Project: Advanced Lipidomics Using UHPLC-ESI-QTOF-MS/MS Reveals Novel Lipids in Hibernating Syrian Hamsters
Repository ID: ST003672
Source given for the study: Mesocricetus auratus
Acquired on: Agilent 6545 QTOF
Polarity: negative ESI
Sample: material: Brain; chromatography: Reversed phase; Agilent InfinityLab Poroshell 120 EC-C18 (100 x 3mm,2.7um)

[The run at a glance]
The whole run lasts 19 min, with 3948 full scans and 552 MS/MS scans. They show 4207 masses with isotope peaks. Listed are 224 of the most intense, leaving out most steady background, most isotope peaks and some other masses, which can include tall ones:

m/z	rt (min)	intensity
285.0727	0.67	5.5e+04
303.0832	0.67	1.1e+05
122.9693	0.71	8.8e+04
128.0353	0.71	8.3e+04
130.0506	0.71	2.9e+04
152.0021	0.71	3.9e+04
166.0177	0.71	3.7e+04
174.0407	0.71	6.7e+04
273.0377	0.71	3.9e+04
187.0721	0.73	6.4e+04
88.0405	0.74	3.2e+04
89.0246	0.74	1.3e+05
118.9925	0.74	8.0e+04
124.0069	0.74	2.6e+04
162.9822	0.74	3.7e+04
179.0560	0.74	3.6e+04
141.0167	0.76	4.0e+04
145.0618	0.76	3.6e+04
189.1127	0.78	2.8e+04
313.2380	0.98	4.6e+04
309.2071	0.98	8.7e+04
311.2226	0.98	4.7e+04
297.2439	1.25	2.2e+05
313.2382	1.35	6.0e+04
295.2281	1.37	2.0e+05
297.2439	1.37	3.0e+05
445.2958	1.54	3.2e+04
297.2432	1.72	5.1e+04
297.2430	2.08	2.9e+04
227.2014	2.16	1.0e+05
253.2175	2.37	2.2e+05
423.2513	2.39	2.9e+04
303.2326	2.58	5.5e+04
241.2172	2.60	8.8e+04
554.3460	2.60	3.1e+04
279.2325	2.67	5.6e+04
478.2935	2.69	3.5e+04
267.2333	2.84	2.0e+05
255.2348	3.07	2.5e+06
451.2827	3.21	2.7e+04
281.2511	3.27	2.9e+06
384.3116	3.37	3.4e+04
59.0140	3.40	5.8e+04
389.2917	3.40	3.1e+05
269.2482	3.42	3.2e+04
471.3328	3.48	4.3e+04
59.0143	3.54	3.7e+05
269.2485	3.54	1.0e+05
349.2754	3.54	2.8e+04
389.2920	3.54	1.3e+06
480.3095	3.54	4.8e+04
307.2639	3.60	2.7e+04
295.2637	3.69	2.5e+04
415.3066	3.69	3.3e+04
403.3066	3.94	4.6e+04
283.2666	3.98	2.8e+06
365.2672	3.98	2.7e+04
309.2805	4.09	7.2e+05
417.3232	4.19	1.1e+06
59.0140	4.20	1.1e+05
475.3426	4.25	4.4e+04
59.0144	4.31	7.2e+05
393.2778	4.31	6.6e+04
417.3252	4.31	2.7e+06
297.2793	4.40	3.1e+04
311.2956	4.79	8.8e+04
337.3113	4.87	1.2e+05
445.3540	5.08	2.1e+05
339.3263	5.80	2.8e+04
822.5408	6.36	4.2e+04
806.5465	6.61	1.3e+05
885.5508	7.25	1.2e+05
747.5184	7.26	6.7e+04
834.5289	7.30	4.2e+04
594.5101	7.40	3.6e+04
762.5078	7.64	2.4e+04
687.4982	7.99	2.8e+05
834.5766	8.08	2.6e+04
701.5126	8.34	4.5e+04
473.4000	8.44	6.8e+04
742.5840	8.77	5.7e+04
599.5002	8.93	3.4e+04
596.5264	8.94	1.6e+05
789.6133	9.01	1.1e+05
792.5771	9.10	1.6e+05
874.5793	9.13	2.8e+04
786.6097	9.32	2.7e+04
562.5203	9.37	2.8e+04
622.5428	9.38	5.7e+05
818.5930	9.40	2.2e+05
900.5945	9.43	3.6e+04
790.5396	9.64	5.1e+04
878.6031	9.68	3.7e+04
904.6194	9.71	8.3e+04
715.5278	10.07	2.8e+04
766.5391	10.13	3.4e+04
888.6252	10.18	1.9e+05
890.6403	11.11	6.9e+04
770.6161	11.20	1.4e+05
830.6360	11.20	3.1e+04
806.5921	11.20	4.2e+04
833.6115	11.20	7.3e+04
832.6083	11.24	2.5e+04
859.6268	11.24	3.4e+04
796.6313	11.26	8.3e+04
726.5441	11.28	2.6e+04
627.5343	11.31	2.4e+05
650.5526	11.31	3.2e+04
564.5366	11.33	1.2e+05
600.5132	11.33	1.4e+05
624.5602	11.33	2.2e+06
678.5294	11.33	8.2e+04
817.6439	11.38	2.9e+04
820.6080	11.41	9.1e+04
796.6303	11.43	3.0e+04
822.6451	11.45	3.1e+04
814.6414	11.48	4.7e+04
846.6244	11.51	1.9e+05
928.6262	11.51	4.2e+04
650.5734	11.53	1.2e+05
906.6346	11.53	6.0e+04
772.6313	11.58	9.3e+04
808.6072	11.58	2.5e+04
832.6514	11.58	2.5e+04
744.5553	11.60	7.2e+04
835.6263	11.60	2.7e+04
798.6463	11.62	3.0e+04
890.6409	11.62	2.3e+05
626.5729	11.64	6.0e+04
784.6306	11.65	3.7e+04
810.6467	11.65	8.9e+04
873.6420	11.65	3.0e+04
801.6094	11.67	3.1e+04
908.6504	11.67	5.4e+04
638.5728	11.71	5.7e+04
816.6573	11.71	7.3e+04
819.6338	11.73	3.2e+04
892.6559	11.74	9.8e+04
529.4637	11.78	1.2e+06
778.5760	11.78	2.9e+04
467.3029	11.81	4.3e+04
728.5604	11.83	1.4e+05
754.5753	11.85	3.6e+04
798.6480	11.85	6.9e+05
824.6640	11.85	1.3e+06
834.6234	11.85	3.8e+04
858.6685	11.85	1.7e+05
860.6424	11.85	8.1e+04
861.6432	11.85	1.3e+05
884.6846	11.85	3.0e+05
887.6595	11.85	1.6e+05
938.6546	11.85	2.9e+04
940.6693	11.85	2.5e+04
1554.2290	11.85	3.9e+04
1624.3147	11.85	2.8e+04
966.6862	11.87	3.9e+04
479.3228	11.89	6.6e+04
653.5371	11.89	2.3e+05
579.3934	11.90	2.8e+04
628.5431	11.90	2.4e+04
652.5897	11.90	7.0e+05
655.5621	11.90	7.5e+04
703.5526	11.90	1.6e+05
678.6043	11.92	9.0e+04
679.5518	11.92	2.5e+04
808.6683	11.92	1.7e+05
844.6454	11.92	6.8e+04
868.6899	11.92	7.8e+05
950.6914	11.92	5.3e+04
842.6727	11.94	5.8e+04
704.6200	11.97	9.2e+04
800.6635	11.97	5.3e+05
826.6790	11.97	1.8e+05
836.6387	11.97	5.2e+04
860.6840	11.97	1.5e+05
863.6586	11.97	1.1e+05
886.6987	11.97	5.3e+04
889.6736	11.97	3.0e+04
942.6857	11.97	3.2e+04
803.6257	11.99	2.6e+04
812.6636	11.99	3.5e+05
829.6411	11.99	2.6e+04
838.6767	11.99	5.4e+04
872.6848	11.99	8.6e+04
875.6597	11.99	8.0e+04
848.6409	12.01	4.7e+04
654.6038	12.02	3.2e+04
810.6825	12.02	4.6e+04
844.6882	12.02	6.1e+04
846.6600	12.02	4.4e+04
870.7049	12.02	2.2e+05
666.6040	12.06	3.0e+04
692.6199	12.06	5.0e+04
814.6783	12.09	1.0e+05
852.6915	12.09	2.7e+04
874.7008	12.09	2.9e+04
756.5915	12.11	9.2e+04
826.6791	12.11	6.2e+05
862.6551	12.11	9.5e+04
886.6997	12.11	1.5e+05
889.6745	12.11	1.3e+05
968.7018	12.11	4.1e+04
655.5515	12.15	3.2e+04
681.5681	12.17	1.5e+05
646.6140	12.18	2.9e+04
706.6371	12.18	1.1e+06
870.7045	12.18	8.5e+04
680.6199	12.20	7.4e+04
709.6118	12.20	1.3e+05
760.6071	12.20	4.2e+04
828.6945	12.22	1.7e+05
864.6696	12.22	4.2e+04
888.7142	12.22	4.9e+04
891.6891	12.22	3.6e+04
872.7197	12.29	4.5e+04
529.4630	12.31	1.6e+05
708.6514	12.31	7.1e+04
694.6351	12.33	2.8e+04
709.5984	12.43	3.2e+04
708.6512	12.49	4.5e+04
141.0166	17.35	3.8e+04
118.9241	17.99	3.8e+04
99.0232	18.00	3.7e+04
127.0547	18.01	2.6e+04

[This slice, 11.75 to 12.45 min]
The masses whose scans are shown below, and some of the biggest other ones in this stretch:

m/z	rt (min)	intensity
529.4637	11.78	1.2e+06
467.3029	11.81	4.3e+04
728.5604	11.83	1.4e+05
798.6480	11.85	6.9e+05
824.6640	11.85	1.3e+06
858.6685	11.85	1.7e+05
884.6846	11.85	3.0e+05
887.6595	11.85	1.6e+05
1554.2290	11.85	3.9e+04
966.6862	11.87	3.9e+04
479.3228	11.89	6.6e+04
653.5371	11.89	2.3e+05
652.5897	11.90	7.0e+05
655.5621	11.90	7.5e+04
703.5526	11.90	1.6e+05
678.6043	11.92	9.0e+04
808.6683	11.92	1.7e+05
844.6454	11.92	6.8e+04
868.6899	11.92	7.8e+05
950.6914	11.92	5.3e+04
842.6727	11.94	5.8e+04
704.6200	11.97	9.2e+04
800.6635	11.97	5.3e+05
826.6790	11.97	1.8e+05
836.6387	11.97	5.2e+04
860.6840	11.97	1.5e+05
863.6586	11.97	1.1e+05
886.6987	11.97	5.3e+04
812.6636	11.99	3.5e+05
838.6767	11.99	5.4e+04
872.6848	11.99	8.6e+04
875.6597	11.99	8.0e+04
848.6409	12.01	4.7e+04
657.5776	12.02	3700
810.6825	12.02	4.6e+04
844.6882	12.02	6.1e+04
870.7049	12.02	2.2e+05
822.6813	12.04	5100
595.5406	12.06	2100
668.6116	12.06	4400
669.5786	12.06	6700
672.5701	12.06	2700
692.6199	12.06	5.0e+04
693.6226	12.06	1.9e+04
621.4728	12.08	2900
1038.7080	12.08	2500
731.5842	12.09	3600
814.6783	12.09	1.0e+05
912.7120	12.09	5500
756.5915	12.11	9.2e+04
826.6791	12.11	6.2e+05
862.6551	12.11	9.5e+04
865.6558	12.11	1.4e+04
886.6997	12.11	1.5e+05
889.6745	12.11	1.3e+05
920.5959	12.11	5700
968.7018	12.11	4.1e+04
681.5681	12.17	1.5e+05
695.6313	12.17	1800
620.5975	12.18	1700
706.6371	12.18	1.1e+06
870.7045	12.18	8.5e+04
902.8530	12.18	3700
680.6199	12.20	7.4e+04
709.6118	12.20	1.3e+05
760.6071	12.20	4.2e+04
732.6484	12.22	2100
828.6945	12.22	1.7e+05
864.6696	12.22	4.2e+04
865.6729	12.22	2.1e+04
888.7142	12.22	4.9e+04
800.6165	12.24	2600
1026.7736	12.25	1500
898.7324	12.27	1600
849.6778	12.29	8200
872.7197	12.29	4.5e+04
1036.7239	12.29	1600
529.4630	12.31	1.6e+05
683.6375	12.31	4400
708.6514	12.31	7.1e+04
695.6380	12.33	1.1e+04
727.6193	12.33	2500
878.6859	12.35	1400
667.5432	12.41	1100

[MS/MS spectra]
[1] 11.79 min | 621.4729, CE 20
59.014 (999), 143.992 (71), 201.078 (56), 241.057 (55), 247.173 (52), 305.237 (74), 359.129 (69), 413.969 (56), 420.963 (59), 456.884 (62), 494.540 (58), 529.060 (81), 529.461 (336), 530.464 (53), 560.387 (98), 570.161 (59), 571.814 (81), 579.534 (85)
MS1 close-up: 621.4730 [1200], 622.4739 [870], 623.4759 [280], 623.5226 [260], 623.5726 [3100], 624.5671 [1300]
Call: Best ion formula, uncertain: C37H65O7-.
Peak assignments:
529.461 C35H61O3- (loss of C2H4O4)
247.173 C16H23O2-
201.078 C9H13O5-
59.014 C2H3O2-

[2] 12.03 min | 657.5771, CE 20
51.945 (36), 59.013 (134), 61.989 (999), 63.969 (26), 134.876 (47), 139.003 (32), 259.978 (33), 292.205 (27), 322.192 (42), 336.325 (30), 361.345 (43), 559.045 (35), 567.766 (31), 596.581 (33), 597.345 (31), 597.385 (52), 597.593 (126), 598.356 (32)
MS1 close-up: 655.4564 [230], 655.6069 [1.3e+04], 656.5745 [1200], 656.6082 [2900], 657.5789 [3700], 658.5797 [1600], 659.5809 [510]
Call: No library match. Candidate ion formulas, none certain: C38H77N2O6- 0.13.

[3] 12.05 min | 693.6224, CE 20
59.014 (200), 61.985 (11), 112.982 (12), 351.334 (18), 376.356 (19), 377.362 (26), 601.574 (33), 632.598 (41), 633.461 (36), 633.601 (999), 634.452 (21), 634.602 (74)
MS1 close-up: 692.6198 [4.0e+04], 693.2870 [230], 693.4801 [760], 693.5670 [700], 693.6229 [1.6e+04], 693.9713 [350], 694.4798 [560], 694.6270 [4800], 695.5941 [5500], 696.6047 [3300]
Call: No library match. Formula: undetermined. Losses from the precursor: C2H4O2 to 633.601.

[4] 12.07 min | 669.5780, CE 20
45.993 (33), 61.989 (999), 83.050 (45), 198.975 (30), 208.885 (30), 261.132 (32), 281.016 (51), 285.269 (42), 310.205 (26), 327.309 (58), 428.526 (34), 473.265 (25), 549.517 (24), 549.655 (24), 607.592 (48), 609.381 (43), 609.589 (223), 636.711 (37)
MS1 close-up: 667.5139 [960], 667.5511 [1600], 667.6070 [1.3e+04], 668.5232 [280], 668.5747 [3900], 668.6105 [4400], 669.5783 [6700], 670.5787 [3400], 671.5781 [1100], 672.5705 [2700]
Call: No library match. Candidate ion formulas, none certain: C39H77N2O6- 0.10.

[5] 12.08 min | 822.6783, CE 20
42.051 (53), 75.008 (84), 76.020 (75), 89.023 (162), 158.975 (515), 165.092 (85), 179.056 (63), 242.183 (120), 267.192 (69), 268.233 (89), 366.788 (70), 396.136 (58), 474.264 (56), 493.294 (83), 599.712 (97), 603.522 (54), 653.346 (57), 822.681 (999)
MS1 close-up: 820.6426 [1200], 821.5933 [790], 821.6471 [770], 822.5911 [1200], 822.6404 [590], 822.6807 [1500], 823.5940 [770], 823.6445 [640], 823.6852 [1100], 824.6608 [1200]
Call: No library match. Formula: undetermined. The spectrum may be mixed.

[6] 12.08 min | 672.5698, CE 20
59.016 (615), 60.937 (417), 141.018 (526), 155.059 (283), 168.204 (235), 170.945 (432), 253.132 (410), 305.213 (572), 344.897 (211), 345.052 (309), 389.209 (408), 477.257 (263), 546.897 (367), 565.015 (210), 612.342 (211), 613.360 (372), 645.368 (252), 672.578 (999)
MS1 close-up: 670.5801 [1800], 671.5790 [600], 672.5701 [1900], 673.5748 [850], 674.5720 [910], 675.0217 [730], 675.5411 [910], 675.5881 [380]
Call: Best ion formula, uncertain: C40H79ClNO4-. This ion alone may not settle the call. Much of the strong signal is not assigned to this ion.

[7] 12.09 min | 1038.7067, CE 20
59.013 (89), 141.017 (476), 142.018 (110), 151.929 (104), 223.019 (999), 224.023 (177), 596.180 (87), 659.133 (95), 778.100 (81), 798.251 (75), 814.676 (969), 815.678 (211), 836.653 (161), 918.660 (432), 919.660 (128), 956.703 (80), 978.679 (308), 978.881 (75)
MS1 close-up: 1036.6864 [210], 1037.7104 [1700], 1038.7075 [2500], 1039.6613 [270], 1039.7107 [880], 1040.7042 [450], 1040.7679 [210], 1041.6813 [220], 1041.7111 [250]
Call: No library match. Formula: undetermined. Losses from the precursor: C2H4O2 to 978.679.

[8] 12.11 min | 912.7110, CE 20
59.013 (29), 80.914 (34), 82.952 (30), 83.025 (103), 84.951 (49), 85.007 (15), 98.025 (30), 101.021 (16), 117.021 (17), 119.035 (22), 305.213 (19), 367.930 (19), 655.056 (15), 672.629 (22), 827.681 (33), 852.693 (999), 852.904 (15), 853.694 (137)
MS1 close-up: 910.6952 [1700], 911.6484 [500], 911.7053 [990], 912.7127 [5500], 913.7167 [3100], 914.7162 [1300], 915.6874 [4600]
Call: Best ion formula, uncertain: C52H98NO11-.
Peak assignments:
852.693 C50H94NO9- (loss of C2H4O2)

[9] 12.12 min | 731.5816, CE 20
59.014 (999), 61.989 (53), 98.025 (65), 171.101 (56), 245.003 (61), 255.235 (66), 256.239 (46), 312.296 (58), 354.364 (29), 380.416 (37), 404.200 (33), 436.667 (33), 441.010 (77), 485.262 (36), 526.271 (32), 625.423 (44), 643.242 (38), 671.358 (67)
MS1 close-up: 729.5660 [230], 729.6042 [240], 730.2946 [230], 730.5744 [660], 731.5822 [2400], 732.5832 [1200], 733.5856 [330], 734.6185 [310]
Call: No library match. Formula: undetermined.

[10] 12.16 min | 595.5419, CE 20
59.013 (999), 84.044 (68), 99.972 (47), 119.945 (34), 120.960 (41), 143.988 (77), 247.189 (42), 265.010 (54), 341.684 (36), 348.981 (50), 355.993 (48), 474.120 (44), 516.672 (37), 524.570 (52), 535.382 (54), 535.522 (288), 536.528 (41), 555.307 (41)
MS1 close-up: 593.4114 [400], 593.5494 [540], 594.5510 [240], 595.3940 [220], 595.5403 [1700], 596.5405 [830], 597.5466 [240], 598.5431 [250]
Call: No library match. Candidate ion formulas, none certain: C36H71N2O4- 0.34. Losses from the precursor: C2H4O2 to 535.522.

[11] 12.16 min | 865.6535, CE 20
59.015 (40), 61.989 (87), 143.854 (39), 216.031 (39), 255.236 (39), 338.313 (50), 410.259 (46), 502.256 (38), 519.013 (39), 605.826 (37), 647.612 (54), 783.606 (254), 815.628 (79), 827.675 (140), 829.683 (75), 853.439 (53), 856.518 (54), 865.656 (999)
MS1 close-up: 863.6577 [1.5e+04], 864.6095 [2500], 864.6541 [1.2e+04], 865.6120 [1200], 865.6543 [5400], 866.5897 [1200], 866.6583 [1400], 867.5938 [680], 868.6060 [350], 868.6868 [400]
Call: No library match. Formula: undetermined. Losses from the precursor: HCl to 829.683.

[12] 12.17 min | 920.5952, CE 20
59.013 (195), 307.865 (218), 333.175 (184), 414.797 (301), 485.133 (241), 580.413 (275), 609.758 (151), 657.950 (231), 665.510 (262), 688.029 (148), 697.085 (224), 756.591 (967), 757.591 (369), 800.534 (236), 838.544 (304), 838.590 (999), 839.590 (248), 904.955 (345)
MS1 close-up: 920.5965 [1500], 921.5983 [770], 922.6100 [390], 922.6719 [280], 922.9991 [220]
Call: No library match. Formula: undetermined.

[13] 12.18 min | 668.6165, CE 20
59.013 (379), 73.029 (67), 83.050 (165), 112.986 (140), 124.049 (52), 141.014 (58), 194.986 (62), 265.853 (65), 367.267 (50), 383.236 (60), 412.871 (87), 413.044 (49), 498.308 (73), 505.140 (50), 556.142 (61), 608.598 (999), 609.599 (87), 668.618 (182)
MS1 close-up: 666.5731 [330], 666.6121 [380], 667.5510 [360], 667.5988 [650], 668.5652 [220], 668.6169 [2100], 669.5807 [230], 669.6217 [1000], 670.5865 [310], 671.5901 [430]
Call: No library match. Candidate ion formulas, none certain: C41H82NO5- 0.49. Losses from the precursor: C2H4O2 to 608.598.

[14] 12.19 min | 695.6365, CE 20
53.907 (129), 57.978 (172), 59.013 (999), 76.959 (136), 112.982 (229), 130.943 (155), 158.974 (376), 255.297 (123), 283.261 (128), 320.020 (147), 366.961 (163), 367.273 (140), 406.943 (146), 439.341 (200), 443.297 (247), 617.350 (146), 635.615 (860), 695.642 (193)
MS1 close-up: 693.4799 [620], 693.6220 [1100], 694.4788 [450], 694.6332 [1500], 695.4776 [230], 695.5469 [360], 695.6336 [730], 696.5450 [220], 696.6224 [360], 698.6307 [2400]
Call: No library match. Formula: undetermined. Losses from the precursor: C2H4O2 to 635.615.

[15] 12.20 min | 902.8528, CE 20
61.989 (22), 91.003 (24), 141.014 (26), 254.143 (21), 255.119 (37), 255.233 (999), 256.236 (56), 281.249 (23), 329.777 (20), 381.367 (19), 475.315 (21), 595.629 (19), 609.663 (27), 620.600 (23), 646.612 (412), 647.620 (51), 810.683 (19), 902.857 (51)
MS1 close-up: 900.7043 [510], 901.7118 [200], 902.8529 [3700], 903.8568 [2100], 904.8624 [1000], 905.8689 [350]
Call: Best ion formula, uncertain: C58H112NO5-.
Peak assignments:
902.857 C58H112NO5- (precursor)
646.612 C42H80NO3-
255.233 C16H31O2-

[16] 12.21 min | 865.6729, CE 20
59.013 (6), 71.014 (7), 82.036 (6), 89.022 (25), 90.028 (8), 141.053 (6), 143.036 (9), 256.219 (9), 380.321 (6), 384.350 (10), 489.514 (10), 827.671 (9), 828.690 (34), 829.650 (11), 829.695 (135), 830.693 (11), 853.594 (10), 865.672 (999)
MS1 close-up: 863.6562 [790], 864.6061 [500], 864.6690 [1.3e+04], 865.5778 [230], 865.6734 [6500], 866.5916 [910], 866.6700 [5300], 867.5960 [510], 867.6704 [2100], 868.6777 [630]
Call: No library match. Formula: undetermined. Losses from the precursor: HCl to 829.695.

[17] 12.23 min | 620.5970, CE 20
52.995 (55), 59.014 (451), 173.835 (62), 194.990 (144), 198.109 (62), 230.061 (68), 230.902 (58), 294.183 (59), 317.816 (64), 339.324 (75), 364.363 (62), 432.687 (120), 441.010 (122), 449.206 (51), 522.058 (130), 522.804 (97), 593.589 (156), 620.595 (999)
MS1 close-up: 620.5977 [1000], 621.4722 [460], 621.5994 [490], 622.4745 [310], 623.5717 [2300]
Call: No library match. Formula: undetermined. Losses from the precursor: HCN to 593.589.

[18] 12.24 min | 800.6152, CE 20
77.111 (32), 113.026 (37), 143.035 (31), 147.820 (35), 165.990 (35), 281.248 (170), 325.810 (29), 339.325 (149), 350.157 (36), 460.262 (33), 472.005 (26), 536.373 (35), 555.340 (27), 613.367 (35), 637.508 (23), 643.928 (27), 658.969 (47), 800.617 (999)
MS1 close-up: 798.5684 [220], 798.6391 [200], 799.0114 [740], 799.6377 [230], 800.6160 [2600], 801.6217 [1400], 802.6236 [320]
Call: A weak lead: PE 40:1, C45H88NO8P, [M-H]-.
Peak assignments:
800.617 C45H87NO8P- (precursor)
536.373 C27H55NO7P-
339.325 C22H43O2-
281.248 C18H33O2-
165.990 C3H5NO5P-
143.035 C6H7O4-

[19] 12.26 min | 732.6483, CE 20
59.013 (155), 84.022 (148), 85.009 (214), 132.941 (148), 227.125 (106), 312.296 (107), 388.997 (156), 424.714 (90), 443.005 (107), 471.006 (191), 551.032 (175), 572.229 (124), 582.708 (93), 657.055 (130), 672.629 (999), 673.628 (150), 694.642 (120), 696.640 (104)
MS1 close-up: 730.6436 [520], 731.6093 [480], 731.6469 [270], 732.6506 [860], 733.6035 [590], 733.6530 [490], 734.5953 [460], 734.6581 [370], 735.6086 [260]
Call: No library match. Formula: undetermined. Losses from the precursor: C2H4O2 to 672.629.

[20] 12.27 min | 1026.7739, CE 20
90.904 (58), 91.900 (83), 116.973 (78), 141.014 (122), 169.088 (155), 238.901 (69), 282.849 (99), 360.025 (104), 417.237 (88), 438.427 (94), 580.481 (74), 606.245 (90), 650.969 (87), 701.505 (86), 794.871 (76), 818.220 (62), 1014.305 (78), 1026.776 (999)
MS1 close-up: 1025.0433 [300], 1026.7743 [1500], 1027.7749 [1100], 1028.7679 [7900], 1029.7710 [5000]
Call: Best ion formula, uncertain: C58H109NO11P-.

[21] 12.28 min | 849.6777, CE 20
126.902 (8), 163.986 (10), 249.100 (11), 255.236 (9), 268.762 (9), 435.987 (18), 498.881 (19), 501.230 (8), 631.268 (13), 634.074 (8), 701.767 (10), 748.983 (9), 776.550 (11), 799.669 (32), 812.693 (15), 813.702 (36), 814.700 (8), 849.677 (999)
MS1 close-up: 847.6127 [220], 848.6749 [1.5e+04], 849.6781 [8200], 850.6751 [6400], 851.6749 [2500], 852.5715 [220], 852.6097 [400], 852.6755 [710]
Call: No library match. Formula: undetermined. Losses from the precursor: HCl to 813.702.

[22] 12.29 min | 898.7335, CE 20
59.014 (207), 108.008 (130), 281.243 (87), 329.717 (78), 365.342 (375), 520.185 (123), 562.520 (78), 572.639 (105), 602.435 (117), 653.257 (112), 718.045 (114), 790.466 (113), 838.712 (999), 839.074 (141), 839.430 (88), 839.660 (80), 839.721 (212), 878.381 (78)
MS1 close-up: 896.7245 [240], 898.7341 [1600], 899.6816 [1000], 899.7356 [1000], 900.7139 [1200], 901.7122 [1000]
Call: Best ion formula, uncertain: C52H100NO10-.
Peak assignments:
839.660 C49H91O10- (loss of C3H9N)
838.712 C50H96NO8- (loss of C2H4O2)
562.520 C36H68NO3-
365.342 C24H45O2-
59.014 C2H3O2-

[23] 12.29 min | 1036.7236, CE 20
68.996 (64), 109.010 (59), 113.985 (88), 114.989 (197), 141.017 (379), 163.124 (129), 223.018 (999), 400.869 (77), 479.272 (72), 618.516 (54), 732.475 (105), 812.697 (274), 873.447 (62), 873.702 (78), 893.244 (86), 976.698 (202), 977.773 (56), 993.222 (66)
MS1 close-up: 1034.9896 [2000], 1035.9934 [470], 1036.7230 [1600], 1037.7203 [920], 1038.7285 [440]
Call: Best ion formula, uncertain: C58H103NO12P-.
Peak assignments:
976.698 C56H99NO10P- (loss of C2H4O2)
141.017 C6H5O4-

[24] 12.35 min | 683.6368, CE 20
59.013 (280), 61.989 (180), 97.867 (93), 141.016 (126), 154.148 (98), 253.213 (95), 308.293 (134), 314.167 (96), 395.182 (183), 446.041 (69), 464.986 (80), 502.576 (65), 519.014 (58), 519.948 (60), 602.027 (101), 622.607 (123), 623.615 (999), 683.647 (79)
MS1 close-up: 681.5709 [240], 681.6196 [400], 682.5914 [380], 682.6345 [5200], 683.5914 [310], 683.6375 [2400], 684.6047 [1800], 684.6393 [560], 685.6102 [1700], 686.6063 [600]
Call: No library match. Formula: undetermined. Losses from the precursor: C2H4O2 to 623.615.

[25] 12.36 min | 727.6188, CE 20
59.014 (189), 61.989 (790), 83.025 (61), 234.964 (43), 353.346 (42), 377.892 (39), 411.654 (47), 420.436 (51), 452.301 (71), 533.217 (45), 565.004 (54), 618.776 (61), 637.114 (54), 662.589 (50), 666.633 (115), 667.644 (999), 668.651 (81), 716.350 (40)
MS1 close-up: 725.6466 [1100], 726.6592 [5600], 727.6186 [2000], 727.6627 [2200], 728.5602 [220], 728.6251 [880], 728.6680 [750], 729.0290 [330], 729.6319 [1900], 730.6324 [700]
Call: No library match. Formula: undetermined. The spectrum may be mixed.

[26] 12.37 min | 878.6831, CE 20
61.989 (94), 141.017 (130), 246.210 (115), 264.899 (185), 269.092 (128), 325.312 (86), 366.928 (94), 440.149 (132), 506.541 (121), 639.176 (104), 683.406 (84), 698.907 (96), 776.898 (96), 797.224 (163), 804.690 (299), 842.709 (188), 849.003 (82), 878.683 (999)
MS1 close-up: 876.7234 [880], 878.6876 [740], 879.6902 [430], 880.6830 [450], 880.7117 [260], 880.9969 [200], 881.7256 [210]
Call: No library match. Formula: undetermined. Losses from the precursor: HCl to 842.709.

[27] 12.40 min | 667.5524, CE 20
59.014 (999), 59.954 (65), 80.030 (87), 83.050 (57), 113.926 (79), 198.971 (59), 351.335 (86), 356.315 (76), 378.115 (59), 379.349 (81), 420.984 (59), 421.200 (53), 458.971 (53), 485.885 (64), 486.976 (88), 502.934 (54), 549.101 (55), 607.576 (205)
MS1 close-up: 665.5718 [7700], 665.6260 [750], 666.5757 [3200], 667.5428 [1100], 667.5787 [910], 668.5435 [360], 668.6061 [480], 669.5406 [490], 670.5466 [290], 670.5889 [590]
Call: Best ion formula, uncertain: C40H75O7-.
Peak assignments:
83.050 C5H7O-
59.014 C2H3O2-

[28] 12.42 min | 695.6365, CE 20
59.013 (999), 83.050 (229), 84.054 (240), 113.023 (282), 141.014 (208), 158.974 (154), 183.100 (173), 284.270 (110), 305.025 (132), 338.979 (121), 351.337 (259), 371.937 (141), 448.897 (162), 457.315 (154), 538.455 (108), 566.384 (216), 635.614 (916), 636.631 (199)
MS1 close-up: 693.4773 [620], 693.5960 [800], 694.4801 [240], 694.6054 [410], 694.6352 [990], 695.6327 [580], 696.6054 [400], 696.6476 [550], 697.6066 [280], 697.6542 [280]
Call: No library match. Formula: undetermined. Losses from the precursor: C2H4O2 to 635.614.

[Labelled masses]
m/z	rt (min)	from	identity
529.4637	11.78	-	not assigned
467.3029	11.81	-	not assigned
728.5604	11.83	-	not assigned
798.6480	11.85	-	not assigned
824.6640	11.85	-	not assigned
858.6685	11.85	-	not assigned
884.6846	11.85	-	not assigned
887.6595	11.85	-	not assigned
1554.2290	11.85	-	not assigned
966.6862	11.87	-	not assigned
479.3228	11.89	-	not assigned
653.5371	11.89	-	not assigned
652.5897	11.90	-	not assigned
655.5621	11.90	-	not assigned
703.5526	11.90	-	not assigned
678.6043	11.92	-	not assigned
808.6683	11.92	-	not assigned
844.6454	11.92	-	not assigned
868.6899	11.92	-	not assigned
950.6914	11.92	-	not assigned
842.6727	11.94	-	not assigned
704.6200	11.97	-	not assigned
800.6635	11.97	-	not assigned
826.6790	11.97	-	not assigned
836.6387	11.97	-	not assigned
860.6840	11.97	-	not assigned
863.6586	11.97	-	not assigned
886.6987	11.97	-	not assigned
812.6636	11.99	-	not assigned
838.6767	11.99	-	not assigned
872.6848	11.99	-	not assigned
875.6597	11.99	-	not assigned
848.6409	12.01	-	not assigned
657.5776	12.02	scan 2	not assigned
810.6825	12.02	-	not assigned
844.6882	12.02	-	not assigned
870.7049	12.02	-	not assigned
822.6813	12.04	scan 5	not assigned
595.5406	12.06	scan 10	not assigned
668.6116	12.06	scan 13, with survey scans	probably an isotope peak of 666.6040
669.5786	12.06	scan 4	not assigned
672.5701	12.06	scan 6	tentatively C40H79ClNO4- (the spectrum may be mixed)
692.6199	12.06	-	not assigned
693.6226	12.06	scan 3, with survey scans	probably an isotope peak of 692.6199
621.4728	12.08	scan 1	tentatively C37H65O7-
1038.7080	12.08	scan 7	not assigned
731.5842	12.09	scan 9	not assigned
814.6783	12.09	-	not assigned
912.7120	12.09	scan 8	tentatively C52H98NO11-
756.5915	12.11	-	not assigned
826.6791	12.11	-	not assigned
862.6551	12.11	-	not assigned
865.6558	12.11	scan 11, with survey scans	probably an isotope peak of 862.6551
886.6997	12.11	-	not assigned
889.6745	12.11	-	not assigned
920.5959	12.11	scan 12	not assigned
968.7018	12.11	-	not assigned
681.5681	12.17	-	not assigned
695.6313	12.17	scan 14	not assigned
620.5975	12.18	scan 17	not assigned
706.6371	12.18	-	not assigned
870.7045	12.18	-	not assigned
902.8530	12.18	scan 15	tentatively C58H112NO5-
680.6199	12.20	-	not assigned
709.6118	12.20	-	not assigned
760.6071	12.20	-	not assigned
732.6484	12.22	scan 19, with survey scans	probably an isotope peak of 730.6458
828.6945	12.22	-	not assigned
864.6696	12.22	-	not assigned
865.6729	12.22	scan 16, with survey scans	probably an isotope peak of 864.6696
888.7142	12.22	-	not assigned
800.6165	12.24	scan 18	tentatively PE 40:1, C45H88NO8P [M-H]-
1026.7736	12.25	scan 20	tentatively C58H109NO11P-
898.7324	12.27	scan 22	tentatively C52H100NO10-
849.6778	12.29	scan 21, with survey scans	probably an isotope peak of 848.6746
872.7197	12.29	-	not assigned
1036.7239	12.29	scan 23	tentatively C58H103NO12P-
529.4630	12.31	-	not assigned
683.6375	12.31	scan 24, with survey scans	probably an isotope peak of 682.6344
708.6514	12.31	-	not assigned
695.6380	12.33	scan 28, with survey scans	probably an isotope peak of 694.6351
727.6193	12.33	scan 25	not assigned
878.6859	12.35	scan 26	not assigned
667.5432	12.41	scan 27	tentatively C40H75O7-